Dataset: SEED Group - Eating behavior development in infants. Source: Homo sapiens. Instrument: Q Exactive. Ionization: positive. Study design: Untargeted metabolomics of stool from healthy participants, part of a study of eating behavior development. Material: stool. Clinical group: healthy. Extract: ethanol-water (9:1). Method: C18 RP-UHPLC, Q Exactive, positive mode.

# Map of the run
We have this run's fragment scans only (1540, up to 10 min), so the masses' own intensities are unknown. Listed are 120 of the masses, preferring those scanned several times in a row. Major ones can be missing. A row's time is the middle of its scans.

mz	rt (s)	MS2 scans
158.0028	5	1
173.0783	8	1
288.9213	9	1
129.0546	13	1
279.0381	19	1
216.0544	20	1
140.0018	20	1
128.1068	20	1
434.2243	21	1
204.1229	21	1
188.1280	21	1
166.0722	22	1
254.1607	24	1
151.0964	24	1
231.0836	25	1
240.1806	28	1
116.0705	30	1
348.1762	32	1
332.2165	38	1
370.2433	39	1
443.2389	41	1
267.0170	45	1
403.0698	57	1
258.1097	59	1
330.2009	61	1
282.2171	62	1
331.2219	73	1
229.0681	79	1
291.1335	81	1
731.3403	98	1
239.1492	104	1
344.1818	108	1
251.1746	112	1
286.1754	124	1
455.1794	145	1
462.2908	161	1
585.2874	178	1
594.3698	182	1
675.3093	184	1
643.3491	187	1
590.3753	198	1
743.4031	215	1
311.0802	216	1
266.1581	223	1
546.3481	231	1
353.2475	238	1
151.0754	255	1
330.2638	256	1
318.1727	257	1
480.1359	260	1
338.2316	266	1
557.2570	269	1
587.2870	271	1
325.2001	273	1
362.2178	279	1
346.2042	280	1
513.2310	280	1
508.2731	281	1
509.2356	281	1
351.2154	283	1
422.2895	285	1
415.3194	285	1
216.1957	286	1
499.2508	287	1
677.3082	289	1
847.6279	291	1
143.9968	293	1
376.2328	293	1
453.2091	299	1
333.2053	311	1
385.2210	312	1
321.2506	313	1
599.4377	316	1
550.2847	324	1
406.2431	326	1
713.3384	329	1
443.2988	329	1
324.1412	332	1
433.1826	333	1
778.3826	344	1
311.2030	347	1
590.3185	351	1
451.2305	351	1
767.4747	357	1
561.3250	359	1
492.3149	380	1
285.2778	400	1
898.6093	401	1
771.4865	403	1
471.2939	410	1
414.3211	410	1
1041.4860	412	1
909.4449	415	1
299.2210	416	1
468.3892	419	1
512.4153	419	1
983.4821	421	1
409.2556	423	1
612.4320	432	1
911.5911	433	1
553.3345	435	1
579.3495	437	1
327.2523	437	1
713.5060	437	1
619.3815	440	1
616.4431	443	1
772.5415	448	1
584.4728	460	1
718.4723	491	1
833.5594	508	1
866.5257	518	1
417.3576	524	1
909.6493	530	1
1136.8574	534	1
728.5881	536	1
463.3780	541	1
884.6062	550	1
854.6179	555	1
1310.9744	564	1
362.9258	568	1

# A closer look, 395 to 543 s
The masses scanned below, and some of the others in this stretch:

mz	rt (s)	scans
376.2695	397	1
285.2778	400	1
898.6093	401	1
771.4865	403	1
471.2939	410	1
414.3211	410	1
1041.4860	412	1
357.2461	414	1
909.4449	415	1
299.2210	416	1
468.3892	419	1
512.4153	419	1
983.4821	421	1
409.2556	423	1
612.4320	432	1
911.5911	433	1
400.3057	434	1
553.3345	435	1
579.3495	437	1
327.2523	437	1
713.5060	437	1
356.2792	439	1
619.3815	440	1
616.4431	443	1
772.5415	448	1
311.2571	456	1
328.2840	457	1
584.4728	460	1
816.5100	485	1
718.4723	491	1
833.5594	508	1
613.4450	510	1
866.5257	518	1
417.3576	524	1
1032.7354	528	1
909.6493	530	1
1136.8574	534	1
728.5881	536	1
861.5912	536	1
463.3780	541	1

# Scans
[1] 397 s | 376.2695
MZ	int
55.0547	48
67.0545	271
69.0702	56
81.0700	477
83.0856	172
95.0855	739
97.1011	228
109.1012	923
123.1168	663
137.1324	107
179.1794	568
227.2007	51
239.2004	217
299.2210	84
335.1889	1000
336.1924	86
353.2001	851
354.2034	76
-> Ion C19H38NO6+, likely [M+NH4]+ of C19H34O6; structure open.
Fragment ions:
  299.2210 C17H31O4+
  239.2004 C15H27O2+
  227.2007 C14H27O2+
  179.1794 C13H23+
  137.1324 C10H17+
  123.1168 C9H15+
  109.1012 C8H13+
  97.1011 C7H13+
  95.0855 C7H11+
  83.0856 C6H11+
  81.0700 C6H9+
  69.0702 C5H9+
  67.0545 C5H7+
  55.0547 C4H7+
Structure candidates for C19H34O6 [M+NH4]+, most likely first:
  (8,10-diacetyloxy-5,7,9-trimethyldecyl) acetate, CC(=O)OCCCCC(C)CC(C)C(OC(C)=O)C(C)COC(C)=O 0.08
  2,2-bis(acetyloxymethyl)undecyl acetate, CCCCCCCCCC(COC(C)=O)(COC(C)=O)COC(C)=O 0.06
  CCCCCCCCCCC(OC(C)=O)C(COC(C)=O)OC(C)=O (in silico) 0.03
  something else 0.83

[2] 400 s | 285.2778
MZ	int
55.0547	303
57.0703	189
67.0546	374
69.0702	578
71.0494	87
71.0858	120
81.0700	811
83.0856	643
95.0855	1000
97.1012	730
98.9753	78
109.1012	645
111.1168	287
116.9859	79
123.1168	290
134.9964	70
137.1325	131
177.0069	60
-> Ion formula C18H37O2+; adduct and structure open. Likely class: Fatty Acyls.
Fragment ions:
  137.1325 C10H17+
  123.1168 C9H15+
  111.1168 C8H15+
  109.1012 C8H13+
  97.1012 C7H13+
  95.0855 C7H11+
  83.0856 C6H11+
  81.0700 C6H9+
  71.0858 C5H11+
  71.0494 C4H7O+
  69.0702 C5H9+
  67.0546 C5H7+
  57.0703 C4H9+
  55.0547 C4H7+

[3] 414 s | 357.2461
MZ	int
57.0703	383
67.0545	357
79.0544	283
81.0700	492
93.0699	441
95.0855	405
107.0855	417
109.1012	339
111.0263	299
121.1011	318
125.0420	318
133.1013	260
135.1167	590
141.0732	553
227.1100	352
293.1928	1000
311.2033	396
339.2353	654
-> Losses from the precursor: H2O to 339.2353, C2H6O to 311.2033. Low-mass fragments fit 135.1167 C10H15+, 109.1012 C8H13+, 107.0855 C8H11+, 95.0855 C7H11+, 93.0699 C7H9+, 81.0700 C6H9+, 79.0544 C6H7+, 67.0545 C5H7+, 57.0703 C4H9+. Formula candidates: C20H37O3S+, score 0.47. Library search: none. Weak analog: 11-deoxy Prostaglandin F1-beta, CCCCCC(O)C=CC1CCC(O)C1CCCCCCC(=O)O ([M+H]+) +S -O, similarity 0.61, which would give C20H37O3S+.

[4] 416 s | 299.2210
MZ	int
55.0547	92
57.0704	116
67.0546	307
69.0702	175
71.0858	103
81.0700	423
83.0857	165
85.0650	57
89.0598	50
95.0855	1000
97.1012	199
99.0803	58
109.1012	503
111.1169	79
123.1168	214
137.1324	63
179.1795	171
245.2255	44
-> Ion C17H31O4+, likely [M+H]+ of C17H30O4; structure open.
Fragment ions:
  179.1795 C13H23+
  137.1324 C10H17+
  123.1168 C9H15+
  111.1169 C8H15+
  109.1012 C8H13+
  99.0803 C6H11O+
  97.1012 C7H13+
  95.0855 C7H11+
  85.0650 C5H9O+
  83.0857 C6H11+
  81.0700 C6H9+
  71.0858 C5H11+
  69.0702 C5H9+
  67.0546 C5H7+
  57.0704 C4H9+
  55.0547 C4H7+

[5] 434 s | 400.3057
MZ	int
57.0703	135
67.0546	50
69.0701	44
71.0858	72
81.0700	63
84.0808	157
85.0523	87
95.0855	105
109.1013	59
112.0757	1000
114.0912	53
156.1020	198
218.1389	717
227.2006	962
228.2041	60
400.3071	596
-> Best ion formula, uncertain: C22H42NO5+.
Fragment ions:
  400.3071 precursor
  227.2006 C14H27O2+
  218.1389 C10H20NO4+
  156.1020 C8H14NO2+
  114.0912 C6H12NO+
  112.0757 C6H10NO+
  109.1013 C8H13+
  95.0855 C7H11+
  84.0808 C5H10N+
  81.0700 C6H9+
  71.0858 C5H11+
  69.0701 C5H9+
  67.0546 C5H7+
  57.0703 C4H9+

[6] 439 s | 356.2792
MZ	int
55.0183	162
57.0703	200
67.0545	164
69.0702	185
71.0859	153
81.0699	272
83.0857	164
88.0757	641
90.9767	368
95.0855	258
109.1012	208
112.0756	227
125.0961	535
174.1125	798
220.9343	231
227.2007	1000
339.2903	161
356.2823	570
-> Formula candidates: C20H38NO4+, score 0.72. Assuming C20H38NO4+: peaks explained: 227.2007 C14H27O2+, 174.1125 C8H16NO3+, 125.0961 C8H13O+, 109.1012 C8H13+, 95.0855 C7H11+, 83.0857 C6H11+, 81.0699 C6H9+, 71.0859 C5H11+, 69.0702 C5H9+, 67.0545 C5H7+, 57.0703 C4H9+, 55.0183 C3H3O+. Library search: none.

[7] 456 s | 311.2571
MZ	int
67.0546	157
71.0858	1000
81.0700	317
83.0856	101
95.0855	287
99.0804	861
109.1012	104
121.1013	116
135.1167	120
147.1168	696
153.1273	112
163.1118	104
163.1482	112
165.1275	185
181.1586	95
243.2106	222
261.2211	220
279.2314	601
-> Ion formula C19H35O3+; adduct and structure open.
Fragment ions:
  279.2314 C18H31O2+
  261.2211 C18H29O+
  243.2106 C18H27+
  181.1586 C12H21O+
  165.1275 C11H17O+
  163.1482 C12H19+
  163.1118 C11H15O+
  153.1273 C10H17O+
  147.1168 C11H15+
  135.1167 C10H15+
  109.1012 C8H13+
  99.0804 C6H11O+
  95.0855 C7H11+
  83.0856 C6H11+
  81.0700 C6H9+
  71.0858 C5H11+
  67.0546 C5H7+

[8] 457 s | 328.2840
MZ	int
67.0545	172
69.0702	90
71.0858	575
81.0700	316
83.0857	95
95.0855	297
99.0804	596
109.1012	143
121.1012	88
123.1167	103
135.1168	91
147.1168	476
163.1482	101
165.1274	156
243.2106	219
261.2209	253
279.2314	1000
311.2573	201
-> Ion C19H38NO3+, likely [M+NH4]+ of C19H34O3; structure open.
Fragment ions:
  311.2573 C19H35O3+
  279.2314 C18H31O2+
  261.2209 C18H29O+
  243.2106 C18H27+
  165.1274 C11H17O+
  163.1482 C12H19+
  147.1168 C11H15+
  135.1168 C10H15+
  123.1167 C9H15+
  109.1012 C8H13+
  99.0804 C6H11O+
  95.0855 C7H11+
  83.0857 C6H11+
  81.0700 C6H9+
  71.0858 C5H11+
  69.0702 C5H9+
  67.0545 C5H7+

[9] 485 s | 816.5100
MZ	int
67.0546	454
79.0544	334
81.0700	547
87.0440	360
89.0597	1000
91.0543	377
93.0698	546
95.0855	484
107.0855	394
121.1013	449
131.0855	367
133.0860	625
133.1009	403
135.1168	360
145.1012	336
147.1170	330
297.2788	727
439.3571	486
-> Ion C42H74NO14+, likely [M+NH4]+ of C42H70O14; structure open.
Fragment ions:
  439.3571 C30H47O2+
  297.2788 C19H37O2+
  147.1170 C11H15+
  145.1012 C11H13+
  135.1168 C10H15+
  131.0855 C10H11+
  107.0855 C8H11+
  95.0855 C7H11+
  93.0698 C7H9+
  91.0543 C7H7+
  89.0597 C4H9O2+
  87.0440 C4H7O2+
  81.0700 C6H9+
  79.0544 C6H7+
  67.0546 C5H7+

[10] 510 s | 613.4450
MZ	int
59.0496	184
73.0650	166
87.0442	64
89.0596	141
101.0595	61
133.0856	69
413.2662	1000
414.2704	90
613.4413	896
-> Tentatively cholic acid-C12:0, CCCCCCCCCCCC(=O)OC1CCC2(C)C(C1)CC(O)C1C2CC(O)C2(C)C(C(C)CCC(=O)O)CCC12 or a related isomer (C36H62O6, [M+Na]+). This ion alone may not settle the call.
Fragment ions:
  613.4413 precursor
  413.2662 C24H38NaO4+
  101.0595 C5H9O2+
  87.0442 C4H7O2+
  73.0650 C4H9O+
  59.0496 C3H7O+

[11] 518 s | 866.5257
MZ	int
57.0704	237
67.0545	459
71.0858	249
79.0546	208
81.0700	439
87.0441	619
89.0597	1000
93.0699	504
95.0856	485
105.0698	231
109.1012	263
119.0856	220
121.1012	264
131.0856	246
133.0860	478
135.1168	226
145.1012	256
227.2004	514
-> Low-mass fragments fit 145.1012 C11H13+, 135.1168 C10H15+, 131.0856 C10H11+, 119.0856 C9H11+, 109.1012 C8H13+, 105.0698 C8H9+, 95.0856 C7H11+, 93.0699 C7H9+, 89.0597 C4H9O2+, 87.0441 C4H7O2+, 81.0700 C6H9+, 79.0546 C6H7+, 71.0858 C5H11+, 67.0545 C5H7+, 57.0704 C4H9+. Possible markers: 89.0597 (polyethylene glycol unit). No formula scored well. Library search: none.

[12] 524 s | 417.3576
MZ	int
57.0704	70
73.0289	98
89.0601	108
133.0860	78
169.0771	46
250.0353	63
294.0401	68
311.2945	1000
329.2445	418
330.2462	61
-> Ion C24H49O5+, likely [M+H]+ of C24H48O5; structure open. Likely class: Fatty Acyls.
Fragment ions:
  311.2945 C20H39O2+
  73.0289 C3H5O2+
  57.0704 C4H9+
Structure candidates for C24H48O5 [M+H]+, most likely first:
  2-[2-(2-hydroxyethoxy)ethoxy]ethyl octadecanoate, CCCCCCCCCCCCCCCCCC(=O)OCCOCCOCCO 0.50
  2-[2-(2-hydroxyethoxy)ethoxy]ethyl 16-methylheptadecanoate, CC(C)CCCCCCCCCCCCCCC(=O)OCCOCCOCCO 0.19
  something else 0.31

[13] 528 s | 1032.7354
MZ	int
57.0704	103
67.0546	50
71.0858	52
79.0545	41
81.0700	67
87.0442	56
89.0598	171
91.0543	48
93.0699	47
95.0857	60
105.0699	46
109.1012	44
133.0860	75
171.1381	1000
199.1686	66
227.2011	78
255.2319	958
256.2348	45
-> Low-mass fragments fit 95.0857 C7H11+, 89.0598 C4H9O2+, 87.0442 C4H7O2+, 81.0700 C6H9+, 71.0858 C5H11+, 57.0704 C4H9+. Possible markers: 89.0598 (polyethylene glycol unit). No formula scored well. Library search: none.

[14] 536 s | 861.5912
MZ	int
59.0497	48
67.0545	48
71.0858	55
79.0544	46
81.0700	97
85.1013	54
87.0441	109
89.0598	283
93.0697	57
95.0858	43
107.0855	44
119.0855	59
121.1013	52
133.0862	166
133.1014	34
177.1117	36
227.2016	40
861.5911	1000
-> Ion C44H86NaO14+, likely [M+Na]+ of C44H86O14; structure open. This ion alone may not settle the call.
Fragment ions:
  861.5911 precursor
  227.2016 C14H27O2+
  177.1117 C8H17O4+
  119.0855 C9H11+
  107.0855 C8H11+
  95.0858 C7H11+
  93.0697 C7H9+
  89.0598 C4H9O2+
  87.0441 C4H7O2+
  85.1013 C6H13+
  81.0700 C6H9+
  79.0544 C6H7+
  71.0858 C5H11+
  67.0545 C5H7+
  59.0497 C3H7O+

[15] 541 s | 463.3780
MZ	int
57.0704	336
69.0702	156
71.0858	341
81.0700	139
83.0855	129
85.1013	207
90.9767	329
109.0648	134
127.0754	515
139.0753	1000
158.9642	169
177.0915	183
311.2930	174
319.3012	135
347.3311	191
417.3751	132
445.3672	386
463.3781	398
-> Ion formula C29H51O4+; adduct and structure open.
Fragment ions:
  463.3781 precursor
  445.3672 C29H49O3+
  417.3751 C28H49O2+
  347.3311 C24H43O+
  319.3012 C22H39O+
  311.2930 C20H39O2+
  177.0915 C11H13O2+
  139.0753 C8H11O2+
  127.0754 C7H11O2+
  109.0648 C7H9O+
  85.1013 C6H13+
  83.0855 C6H11+
  81.0700 C6H9+
  71.0858 C5H11+
  69.0702 C5H9+
  57.0704 C4H9+

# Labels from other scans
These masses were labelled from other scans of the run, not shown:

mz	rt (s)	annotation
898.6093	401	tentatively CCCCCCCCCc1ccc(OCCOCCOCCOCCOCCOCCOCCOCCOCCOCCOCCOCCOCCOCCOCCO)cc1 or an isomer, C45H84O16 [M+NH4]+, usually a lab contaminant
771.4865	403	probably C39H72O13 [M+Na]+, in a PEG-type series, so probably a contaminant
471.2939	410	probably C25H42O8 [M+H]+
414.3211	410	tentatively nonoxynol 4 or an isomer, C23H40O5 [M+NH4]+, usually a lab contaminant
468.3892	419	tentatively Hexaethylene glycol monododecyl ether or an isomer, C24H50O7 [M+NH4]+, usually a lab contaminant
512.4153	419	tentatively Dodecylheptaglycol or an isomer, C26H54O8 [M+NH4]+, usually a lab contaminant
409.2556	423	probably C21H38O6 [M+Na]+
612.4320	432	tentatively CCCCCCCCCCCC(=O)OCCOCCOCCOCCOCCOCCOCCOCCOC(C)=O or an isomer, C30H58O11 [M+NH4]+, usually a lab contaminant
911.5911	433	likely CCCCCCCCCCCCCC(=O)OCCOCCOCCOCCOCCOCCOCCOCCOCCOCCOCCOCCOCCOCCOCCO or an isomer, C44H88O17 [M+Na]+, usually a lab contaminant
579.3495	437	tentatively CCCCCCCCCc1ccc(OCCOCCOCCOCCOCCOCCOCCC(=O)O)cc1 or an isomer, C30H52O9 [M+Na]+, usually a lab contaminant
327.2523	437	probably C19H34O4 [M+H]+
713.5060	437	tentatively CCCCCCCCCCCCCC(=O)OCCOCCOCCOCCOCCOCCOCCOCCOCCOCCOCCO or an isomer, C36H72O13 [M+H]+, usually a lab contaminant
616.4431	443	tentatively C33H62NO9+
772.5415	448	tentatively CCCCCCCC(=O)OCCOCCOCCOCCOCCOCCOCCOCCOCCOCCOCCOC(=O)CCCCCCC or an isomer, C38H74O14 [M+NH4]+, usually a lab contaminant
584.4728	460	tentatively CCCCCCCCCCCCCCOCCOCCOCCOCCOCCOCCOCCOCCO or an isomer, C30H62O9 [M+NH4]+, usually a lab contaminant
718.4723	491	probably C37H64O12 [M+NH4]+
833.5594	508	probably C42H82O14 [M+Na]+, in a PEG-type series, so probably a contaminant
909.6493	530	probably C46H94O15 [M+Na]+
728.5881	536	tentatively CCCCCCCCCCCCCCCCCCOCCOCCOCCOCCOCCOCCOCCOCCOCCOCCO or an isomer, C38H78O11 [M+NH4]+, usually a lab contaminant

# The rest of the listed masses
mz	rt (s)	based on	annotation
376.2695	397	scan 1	probably C19H34O6 [M+NH4]+
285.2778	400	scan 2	C18H37O2+
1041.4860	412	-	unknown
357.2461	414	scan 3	unknown
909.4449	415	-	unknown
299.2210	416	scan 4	probably C17H30O4 [M+H]+
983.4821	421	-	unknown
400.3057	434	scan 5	tentatively C22H42NO5+
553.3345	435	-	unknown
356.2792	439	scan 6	unknown
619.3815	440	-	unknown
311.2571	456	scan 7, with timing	probably [M+H]+ of the molecule that gives 328.2840 (C19H34O3)
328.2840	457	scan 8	probably C19H34O3 [M+NH4]+
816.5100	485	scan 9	probably C42H70O14 [M+NH4]+
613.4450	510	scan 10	tentatively cholic acid-C12:0 or an isomer, C36H62O6 [M+Na]+
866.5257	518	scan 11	unknown
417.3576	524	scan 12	probably C24H48O5 [M+H]+
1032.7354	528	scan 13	unknown
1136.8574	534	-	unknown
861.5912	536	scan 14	probably C44H86O14 [M+Na]+
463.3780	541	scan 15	C29H51O4+

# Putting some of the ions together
- At 457 s, 2 masses probably come from one molecule, C19H34O3: 328.2840 [M+NH4]+ and 311.2571 [M+H]+.